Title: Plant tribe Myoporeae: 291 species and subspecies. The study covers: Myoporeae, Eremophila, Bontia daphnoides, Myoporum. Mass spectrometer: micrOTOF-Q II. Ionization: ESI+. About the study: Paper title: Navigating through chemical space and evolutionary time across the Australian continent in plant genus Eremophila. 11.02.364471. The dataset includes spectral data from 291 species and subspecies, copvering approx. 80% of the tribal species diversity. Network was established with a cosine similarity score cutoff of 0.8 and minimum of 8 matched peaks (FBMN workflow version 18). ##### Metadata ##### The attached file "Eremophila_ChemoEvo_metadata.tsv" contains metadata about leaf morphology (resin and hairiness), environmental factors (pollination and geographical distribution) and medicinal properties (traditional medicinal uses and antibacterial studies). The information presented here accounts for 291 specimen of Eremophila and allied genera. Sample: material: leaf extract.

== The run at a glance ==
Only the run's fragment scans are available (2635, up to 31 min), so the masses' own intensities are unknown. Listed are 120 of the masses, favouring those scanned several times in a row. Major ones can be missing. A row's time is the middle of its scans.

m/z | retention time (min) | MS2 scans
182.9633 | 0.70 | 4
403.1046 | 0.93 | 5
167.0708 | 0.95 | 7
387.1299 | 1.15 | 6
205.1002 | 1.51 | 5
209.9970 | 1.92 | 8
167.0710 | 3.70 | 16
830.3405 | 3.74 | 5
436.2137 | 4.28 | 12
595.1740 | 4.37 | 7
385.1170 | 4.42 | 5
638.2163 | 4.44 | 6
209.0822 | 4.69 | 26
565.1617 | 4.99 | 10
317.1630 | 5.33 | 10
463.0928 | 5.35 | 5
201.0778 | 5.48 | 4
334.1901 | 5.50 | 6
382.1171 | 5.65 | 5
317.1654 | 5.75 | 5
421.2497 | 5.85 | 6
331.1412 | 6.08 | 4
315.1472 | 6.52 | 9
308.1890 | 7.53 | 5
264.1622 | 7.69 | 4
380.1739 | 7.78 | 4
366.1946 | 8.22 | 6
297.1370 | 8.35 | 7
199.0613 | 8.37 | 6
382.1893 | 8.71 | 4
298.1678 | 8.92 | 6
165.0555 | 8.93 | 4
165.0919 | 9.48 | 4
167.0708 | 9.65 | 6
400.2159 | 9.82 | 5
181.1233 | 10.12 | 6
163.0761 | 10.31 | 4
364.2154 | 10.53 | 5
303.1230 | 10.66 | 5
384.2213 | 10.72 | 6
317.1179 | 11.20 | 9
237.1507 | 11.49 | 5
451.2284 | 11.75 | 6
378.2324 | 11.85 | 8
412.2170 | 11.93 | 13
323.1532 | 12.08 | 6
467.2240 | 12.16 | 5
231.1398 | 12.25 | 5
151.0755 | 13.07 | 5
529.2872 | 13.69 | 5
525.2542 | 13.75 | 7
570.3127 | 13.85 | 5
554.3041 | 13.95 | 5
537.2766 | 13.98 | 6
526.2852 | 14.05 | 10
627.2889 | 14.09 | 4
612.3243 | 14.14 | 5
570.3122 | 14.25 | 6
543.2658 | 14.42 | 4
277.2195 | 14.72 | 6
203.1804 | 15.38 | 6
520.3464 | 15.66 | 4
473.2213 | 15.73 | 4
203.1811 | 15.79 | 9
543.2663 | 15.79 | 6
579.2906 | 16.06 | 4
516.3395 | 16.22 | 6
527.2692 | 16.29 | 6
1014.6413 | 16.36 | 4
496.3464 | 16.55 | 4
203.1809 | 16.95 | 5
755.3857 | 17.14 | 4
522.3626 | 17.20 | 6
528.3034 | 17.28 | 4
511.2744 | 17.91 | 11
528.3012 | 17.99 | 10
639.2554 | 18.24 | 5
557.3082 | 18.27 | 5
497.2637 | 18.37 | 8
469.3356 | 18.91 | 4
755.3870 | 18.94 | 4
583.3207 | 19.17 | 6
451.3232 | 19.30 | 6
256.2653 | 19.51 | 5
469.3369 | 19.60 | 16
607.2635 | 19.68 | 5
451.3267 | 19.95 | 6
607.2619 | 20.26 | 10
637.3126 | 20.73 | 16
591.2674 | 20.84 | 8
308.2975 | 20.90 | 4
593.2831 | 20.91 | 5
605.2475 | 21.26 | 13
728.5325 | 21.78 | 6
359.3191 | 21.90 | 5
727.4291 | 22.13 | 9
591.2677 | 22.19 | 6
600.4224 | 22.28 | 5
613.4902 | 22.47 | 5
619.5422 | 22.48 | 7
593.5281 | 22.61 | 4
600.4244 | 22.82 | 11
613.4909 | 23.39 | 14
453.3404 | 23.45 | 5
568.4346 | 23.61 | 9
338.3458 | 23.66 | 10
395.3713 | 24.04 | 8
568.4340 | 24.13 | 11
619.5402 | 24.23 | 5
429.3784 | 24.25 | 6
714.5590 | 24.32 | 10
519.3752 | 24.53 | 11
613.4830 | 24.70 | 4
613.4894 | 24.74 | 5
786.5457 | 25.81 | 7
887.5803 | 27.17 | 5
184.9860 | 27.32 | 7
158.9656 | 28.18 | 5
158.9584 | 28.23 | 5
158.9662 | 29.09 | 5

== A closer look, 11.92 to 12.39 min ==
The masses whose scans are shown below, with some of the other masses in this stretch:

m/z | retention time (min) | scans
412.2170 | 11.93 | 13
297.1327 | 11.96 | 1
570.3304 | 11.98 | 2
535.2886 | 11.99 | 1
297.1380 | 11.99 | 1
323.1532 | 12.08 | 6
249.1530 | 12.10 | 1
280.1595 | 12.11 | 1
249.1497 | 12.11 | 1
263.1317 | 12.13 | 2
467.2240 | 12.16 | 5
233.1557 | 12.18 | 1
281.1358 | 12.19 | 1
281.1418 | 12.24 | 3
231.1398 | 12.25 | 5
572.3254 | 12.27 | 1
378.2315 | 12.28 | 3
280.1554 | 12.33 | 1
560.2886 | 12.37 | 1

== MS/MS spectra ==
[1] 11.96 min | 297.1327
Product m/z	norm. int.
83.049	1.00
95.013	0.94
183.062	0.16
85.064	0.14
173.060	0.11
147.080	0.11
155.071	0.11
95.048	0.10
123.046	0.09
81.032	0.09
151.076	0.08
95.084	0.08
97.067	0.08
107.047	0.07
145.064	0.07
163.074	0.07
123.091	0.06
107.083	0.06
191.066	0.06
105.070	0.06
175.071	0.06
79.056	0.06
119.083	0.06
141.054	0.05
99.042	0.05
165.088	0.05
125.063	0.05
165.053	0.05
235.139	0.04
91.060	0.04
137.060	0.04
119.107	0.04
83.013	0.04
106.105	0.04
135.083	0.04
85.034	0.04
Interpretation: Small ions: 105.070 C8H9+, 95.013 C5H3O2+. Ranked ion formulas (unconfirmed): C13H22NaO6+ 0.13. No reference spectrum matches.

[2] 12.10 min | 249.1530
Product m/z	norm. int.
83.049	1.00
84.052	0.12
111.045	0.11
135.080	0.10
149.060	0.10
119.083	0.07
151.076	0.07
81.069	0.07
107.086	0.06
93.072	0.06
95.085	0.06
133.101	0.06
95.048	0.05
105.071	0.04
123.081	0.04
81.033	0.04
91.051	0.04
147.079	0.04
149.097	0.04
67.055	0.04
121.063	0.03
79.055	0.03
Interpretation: Ranked ion formulas (unconfirmed): C12H25O3S+ 0.21. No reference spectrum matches.

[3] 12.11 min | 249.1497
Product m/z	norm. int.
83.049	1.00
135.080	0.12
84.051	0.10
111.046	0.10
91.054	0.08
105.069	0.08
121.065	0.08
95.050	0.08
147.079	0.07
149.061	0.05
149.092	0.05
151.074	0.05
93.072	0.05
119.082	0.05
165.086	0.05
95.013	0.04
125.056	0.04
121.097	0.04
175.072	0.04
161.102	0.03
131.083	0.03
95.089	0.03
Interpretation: C15H21O3+; most likely C15H20O3 as [M+H]+. No structure assigned.
Peaks: 83.049: C5H7O+ | 91.054: C7H7+ | 95.013: C5H3O2+ | 95.050: C6H7O+ | 105.069: C8H9+ | 121.065: C8H9O+ | 135.080: C9H11O+ | 147.079: C10H11O+ | 151.074: C9H11O2+
Ranked candidates: Anthecotuloide, C=C1C(=O)OCC1CC=C(C)CC(=O)C=C(C)C as [M+H]+ 0.14 | 3,7-dimethyl-2-(3-methylbut-2-enoyl)-5-oxoocta-2,6-dienal, CC(C)=CC(=O)CC(C)=C(C=O)C(=O)C=C(C)C as [M+H]+ 0.03 | CC=C(C)C(=O)OC1=CC(O)C(C(C)CC)CC1=O as [M+H-H2O]+ 0.03 | other 0.80

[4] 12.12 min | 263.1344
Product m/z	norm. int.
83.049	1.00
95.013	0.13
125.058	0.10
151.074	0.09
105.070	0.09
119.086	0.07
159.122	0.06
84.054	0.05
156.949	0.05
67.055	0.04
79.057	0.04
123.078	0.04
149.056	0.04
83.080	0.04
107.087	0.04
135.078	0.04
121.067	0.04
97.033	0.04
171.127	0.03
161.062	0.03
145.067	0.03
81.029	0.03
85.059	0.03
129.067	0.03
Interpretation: Small ions: 159.122 C6H15N4O+, 119.086 C9H11+, 105.070 C8H9+, 95.013 C5H3O2+. No formula scored well. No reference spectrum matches.

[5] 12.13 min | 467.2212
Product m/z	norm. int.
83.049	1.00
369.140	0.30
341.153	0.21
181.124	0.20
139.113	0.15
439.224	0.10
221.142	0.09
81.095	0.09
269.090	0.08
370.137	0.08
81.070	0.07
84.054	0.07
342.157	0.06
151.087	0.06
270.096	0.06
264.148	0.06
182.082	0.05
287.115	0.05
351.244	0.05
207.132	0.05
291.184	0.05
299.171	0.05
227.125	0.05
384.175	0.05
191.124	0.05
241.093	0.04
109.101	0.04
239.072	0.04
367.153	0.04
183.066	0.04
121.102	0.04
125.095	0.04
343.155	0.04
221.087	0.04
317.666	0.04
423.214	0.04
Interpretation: Precursor loses CO to 439.224. Small ions: 81.070 C6H9+. No formula scored well. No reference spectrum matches.

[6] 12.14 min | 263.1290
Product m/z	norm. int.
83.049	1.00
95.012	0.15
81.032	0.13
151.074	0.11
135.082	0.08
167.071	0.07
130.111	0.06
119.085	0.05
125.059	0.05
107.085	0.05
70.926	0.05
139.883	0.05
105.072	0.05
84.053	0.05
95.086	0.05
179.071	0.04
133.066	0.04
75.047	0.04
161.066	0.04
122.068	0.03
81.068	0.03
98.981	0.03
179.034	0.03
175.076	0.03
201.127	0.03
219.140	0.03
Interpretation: C15H19O4+; most likely C15H18O4 as [M+H]+. No structure assigned.
Peaks: 81.032: C5H5O+ | 83.049: C5H7O+ | 95.012: C5H3O2+ | 95.086: C7H11+ | 107.085: C8H11+ | 119.085: C9H11+ | 125.059: C7H9O2+ | 151.074: C9H11O2+ | 167.071: C9H11O3+

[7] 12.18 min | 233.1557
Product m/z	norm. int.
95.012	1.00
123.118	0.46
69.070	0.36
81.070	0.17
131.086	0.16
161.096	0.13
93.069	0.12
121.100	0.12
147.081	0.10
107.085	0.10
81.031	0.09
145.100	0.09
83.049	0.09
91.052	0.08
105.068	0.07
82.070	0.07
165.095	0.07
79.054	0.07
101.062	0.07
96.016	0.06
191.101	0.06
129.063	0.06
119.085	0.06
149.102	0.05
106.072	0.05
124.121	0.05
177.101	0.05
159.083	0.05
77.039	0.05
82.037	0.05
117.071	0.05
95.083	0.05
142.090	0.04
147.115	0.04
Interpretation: Ion formula C15H21O2+; adduct and structure open.
Peaks: 69.070: C5H9+ | 77.039: C6H5+ | 79.054: C6H7+ | 81.070: C6H9+ | 83.049: C5H7O+ | 93.069: C7H9+ | 95.012: C5H3O2+ | 105.068: C8H9+ | 107.085: C8H11+ | 117.071: C9H9+ | 119.085: C9H11+ | 121.100: C9H13+ | 123.118: C9H15+ | 131.086: C10H11+ | 145.100: C11H13+ | 147.081: C10H11O+ | 147.115: C11H15+ | 161.096: C11H13O+
Ranked candidates: CC1(C)CCCC(C)(O)C1CC(=O)c1ccoc1 as [M+H-H2O]+ 0.09 | 1-(furan-3-yl)-4,8-dimethylnona-3,7-dien-1-one, CC(C)=CCCC(C)=CCC(=O)c1ccoc1 as [M+H]+ 0.07 | C=C1CCCC(C)(C)C1CC(=O)c1ccoc1 as [M+H]+ 0.06 | other 0.78

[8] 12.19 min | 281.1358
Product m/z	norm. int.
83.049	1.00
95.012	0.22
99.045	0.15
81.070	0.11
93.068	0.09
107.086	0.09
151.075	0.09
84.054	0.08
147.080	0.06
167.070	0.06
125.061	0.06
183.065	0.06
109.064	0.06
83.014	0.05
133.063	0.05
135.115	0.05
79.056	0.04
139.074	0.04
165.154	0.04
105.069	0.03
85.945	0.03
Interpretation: Small ions: 125.061 C7H9O2+, 107.086 C8H11+, 99.045 C5H7O2+. Ranked ion formulas (unconfirmed): C10H21N2O7+ 0.43. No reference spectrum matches.

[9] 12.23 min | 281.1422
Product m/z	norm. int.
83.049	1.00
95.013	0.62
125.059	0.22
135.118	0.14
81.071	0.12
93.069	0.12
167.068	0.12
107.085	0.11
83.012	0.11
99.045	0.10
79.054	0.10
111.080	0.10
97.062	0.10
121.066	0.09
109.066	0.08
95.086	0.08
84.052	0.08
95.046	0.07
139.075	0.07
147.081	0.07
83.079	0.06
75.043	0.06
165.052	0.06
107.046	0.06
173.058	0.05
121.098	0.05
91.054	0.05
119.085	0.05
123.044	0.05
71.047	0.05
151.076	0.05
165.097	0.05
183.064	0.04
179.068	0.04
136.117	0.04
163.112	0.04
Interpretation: C15H21O5+; most likely C15H20O5 as [M+H]+. No structure assigned.
Peaks: 75.043: C3H7O2+ | 79.054: C6H7+ | 81.071: C6H9+ | 83.012: C4H3O2+ | 83.049: C5H7O+ | 91.054: C7H7+ | 93.069: C7H9+ | 95.013: C5H3O2+ | 95.086: C7H11+ | 99.045: C5H7O2+ | 107.085: C8H11+ | 109.066: C7H9O+ | 111.080: C7H11O+ | 119.085: C9H11+ | 121.066: C8H9O+ | 123.044: C7H7O2+ | 125.059: C7H9O2+ | 135.118: C10H15+ | 139.075: C8H11O2+ | 147.081: C10H11O+ | 151.076: C9H11O2+ | 167.068: C9H11O3+ | 183.064: C9H11O4+

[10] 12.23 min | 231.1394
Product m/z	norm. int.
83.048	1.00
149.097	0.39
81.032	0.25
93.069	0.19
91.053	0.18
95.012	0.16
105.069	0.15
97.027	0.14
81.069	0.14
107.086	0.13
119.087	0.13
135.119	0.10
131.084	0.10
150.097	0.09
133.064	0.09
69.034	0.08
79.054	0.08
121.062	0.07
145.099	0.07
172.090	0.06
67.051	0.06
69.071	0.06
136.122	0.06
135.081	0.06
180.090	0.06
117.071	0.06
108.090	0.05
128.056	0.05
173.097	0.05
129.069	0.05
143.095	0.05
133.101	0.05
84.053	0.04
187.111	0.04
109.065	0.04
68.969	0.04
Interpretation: Ion formula C15H19O2+; adduct and structure open.
Peaks: 69.034: C4H5O+ | 79.054: C6H7+ | 81.032: C5H5O+ | 81.069: C6H9+ | 83.048: C5H7O+ | 91.053: C7H7+ | 93.069: C7H9+ | 95.012: C5H3O2+ | 97.027: C5H5O2+ | 105.069: C8H9+ | 107.086: C8H11+ | 109.065: C7H9O+ | 117.071: C9H9+ | 129.069: C10H9+ | 131.084: C10H11+ | 133.064: C9H9O+ | 133.101: C10H13+ | 135.081: C9H11O+ | 149.097: C10H13O+ | 173.097: C12H13O+ | 187.111: C13H15O+

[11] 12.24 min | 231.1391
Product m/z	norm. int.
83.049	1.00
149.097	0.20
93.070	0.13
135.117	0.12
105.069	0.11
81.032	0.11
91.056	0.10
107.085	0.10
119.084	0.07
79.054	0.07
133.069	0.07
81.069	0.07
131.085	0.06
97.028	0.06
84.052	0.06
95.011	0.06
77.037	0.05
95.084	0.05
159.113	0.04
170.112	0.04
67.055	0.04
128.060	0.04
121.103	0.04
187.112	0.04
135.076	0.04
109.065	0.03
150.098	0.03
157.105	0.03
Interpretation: Ion formula C15H19O2+; adduct and structure open.
Peaks: 67.055: C5H7+ | 77.037: C6H5+ | 79.054: C6H7+ | 81.032: C5H5O+ | 81.069: C6H9+ | 83.049: C5H7O+ | 91.056: C7H7+ | 93.070: C7H9+ | 95.011: C5H3O2+ | 95.084: C7H11+ | 97.028: C5H5O2+ | 105.069: C8H9+ | 107.085: C8H11+ | 119.084: C9H11+ | 131.085: C10H11+ | 135.117: C10H15+ | 149.097: C10H13O+

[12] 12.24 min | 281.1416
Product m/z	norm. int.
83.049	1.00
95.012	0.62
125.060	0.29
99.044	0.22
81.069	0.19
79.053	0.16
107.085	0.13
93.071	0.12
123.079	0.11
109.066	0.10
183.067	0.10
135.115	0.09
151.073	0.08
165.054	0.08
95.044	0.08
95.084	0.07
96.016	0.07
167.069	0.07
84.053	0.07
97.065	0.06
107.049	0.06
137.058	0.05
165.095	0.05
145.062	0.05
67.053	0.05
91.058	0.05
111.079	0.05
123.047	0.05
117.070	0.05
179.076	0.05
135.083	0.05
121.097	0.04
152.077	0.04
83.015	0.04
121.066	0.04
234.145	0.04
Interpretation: C15H21O5+; most likely C15H20O5 as [M+H]+. No structure assigned.
Peaks: 67.053: C5H7+ | 79.053: C6H7+ | 81.069: C6H9+ | 83.049: C5H7O+ | 95.012: C5H3O2+ | 95.084: C7H11+ | 97.065: C6H9O+ | 99.044: C5H7O2+ | 107.049: C7H7O+ | 107.085: C8H11+ | 111.079: C7H11O+ | 117.070: C9H9+ | 123.079: C8H11O+ | 125.060: C7H9O2+ | 135.115: C10H15+ | 151.073: C9H11O2+ | 165.054: C9H9O3+ | 167.069: C9H11O3+ | 183.067: C9H11O4+

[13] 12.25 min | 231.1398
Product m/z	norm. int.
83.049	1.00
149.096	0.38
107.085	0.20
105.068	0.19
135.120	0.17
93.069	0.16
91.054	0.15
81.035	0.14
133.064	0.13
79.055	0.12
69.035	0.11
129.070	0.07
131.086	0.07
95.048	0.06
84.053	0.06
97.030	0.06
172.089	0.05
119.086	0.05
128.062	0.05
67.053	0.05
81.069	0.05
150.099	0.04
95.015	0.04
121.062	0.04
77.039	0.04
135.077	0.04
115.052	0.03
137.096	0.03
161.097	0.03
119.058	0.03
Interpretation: Ion formula C15H19O2+; adduct and structure open.
Peaks: 67.053: C5H7+ | 69.035: C4H5O+ | 77.039: C6H5+ | 79.055: C6H7+ | 81.035: C5H5O+ | 81.069: C6H9+ | 83.049: C5H7O+ | 91.054: C7H7+ | 93.069: C7H9+ | 95.048: C6H7O+ | 105.068: C8H9+ | 107.085: C8H11+ | 119.086: C9H11+ | 129.070: C10H9+ | 131.086: C10H11+ | 133.064: C9H9O+ | 149.096: C10H13O+

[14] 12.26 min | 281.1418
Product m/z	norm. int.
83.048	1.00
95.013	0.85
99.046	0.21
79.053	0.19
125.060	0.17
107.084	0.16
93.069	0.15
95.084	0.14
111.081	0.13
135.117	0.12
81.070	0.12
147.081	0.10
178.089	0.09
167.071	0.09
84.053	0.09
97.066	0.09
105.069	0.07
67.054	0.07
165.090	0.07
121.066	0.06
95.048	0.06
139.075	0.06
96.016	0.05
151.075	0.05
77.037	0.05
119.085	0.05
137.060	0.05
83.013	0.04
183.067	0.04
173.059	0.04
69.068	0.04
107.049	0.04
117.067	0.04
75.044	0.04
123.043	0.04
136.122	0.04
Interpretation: C15H21O5+; most likely C15H20O5 as [M+H]+. No structure assigned.
Peaks: 67.054: C5H7+ | 69.068: C5H9+ | 79.053: C6H7+ | 81.070: C6H9+ | 83.013: C4H3O2+ | 83.048: C5H7O+ | 93.069: C7H9+ | 95.013: C5H3O2+ | 95.048: C6H7O+ | 95.084: C7H11+ | 105.069: C8H9+ | 107.049: C7H7O+ | 107.084: C8H11+ | 111.081: C7H11O+ | 119.085: C9H11+ | 125.060: C7H9O2+ | 135.117: C10H15+ | 137.060: C8H9O2+ | 139.075: C8H11O2+ | 147.081: C10H11O+ | 151.075: C9H11O2+ | 165.090: C10H13O2+ | 167.071: C9H11O3+

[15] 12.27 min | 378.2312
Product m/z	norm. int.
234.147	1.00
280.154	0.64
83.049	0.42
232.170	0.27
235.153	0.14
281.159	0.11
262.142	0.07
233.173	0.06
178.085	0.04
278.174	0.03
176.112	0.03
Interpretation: Precursor loses C6H10O4 to 232.170. Ranked ion formulas (unconfirmed): C21H32NO5+ 0.46. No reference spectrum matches.

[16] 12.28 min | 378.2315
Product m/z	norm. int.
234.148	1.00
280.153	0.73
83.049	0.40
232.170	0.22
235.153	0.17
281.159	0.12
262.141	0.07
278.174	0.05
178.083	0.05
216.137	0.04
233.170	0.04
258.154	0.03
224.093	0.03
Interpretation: Precursor loses C6H10O4 to 232.170. Ranked ion formulas (unconfirmed): C21H32NO5+ 0.35. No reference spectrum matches.

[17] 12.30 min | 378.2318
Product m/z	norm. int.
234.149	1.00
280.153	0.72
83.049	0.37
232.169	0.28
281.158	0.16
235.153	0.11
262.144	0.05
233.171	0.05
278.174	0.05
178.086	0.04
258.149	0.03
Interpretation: Precursor loses C6H10O4 to 232.169. Ranked ion formulas (unconfirmed): C21H32NO5+ 0.28. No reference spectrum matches.

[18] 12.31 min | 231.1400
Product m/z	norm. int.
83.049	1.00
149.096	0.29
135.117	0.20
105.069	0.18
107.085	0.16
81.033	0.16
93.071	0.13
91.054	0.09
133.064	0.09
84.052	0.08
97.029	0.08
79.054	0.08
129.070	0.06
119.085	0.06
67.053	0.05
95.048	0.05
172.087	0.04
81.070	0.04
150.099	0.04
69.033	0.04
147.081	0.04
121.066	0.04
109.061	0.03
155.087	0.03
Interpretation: Ion formula C15H19O2+; adduct and structure open.
Peaks: 67.053: C5H7+ | 79.054: C6H7+ | 81.033: C5H5O+ | 83.049: C5H7O+ | 91.054: C7H7+ | 93.071: C7H9+ | 95.048: C6H7O+ | 97.029: C5H5O2+ | 105.069: C8H9+ | 107.085: C8H11+ | 119.085: C9H11+ | 129.070: C10H9+ | 133.064: C9H9O+ | 135.117: C10H15+ | 149.096: C10H13O+

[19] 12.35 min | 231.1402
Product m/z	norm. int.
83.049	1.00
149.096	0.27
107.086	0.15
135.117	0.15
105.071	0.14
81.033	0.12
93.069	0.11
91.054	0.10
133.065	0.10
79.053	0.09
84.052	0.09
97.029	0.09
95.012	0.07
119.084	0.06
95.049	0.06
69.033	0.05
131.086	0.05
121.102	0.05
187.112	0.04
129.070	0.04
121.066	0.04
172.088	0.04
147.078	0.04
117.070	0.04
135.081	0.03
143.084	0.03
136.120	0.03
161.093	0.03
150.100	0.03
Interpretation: Ion formula C15H19O2+; adduct and structure open.
Peaks: 69.033: C4H5O+ | 79.053: C6H7+ | 81.033: C5H5O+ | 83.049: C5H7O+ | 91.054: C7H7+ | 93.069: C7H9+ | 95.012: C5H3O2+ | 95.049: C6H7O+ | 97.029: C5H5O2+ | 105.071: C8H9+ | 107.086: C8H11+ | 119.084: C9H11+ | 121.102: C9H13+ | 131.086: C10H11+ | 133.065: C9H9O+ | 135.117: C10H15+ | 149.096: C10H13O+

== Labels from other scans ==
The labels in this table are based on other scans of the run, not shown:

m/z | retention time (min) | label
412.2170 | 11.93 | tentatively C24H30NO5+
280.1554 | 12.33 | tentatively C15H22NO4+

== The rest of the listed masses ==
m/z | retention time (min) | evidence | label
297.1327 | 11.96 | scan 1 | unknown
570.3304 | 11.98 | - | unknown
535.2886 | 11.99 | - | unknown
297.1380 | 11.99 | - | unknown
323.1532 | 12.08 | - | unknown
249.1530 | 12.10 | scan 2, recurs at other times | unknown (perhaps background, or a peak's tail)
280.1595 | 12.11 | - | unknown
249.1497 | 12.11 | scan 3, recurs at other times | probably C15H20O3 [M+H]+ (perhaps background, or a peak's tail)
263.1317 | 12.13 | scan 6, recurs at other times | probably C15H18O4 [M+H]+ (perhaps background, or a peak's tail)
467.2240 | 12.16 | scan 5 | unknown
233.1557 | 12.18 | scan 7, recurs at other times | C15H21O2+ (perhaps background, or a peak's tail)
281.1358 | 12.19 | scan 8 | unknown
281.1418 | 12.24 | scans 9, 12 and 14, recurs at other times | probably C15H20O5 [M+H]+ (perhaps background, or a peak's tail)
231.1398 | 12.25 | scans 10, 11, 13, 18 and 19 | C15H19O2+
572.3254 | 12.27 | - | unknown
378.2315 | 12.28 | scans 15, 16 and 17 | unknown
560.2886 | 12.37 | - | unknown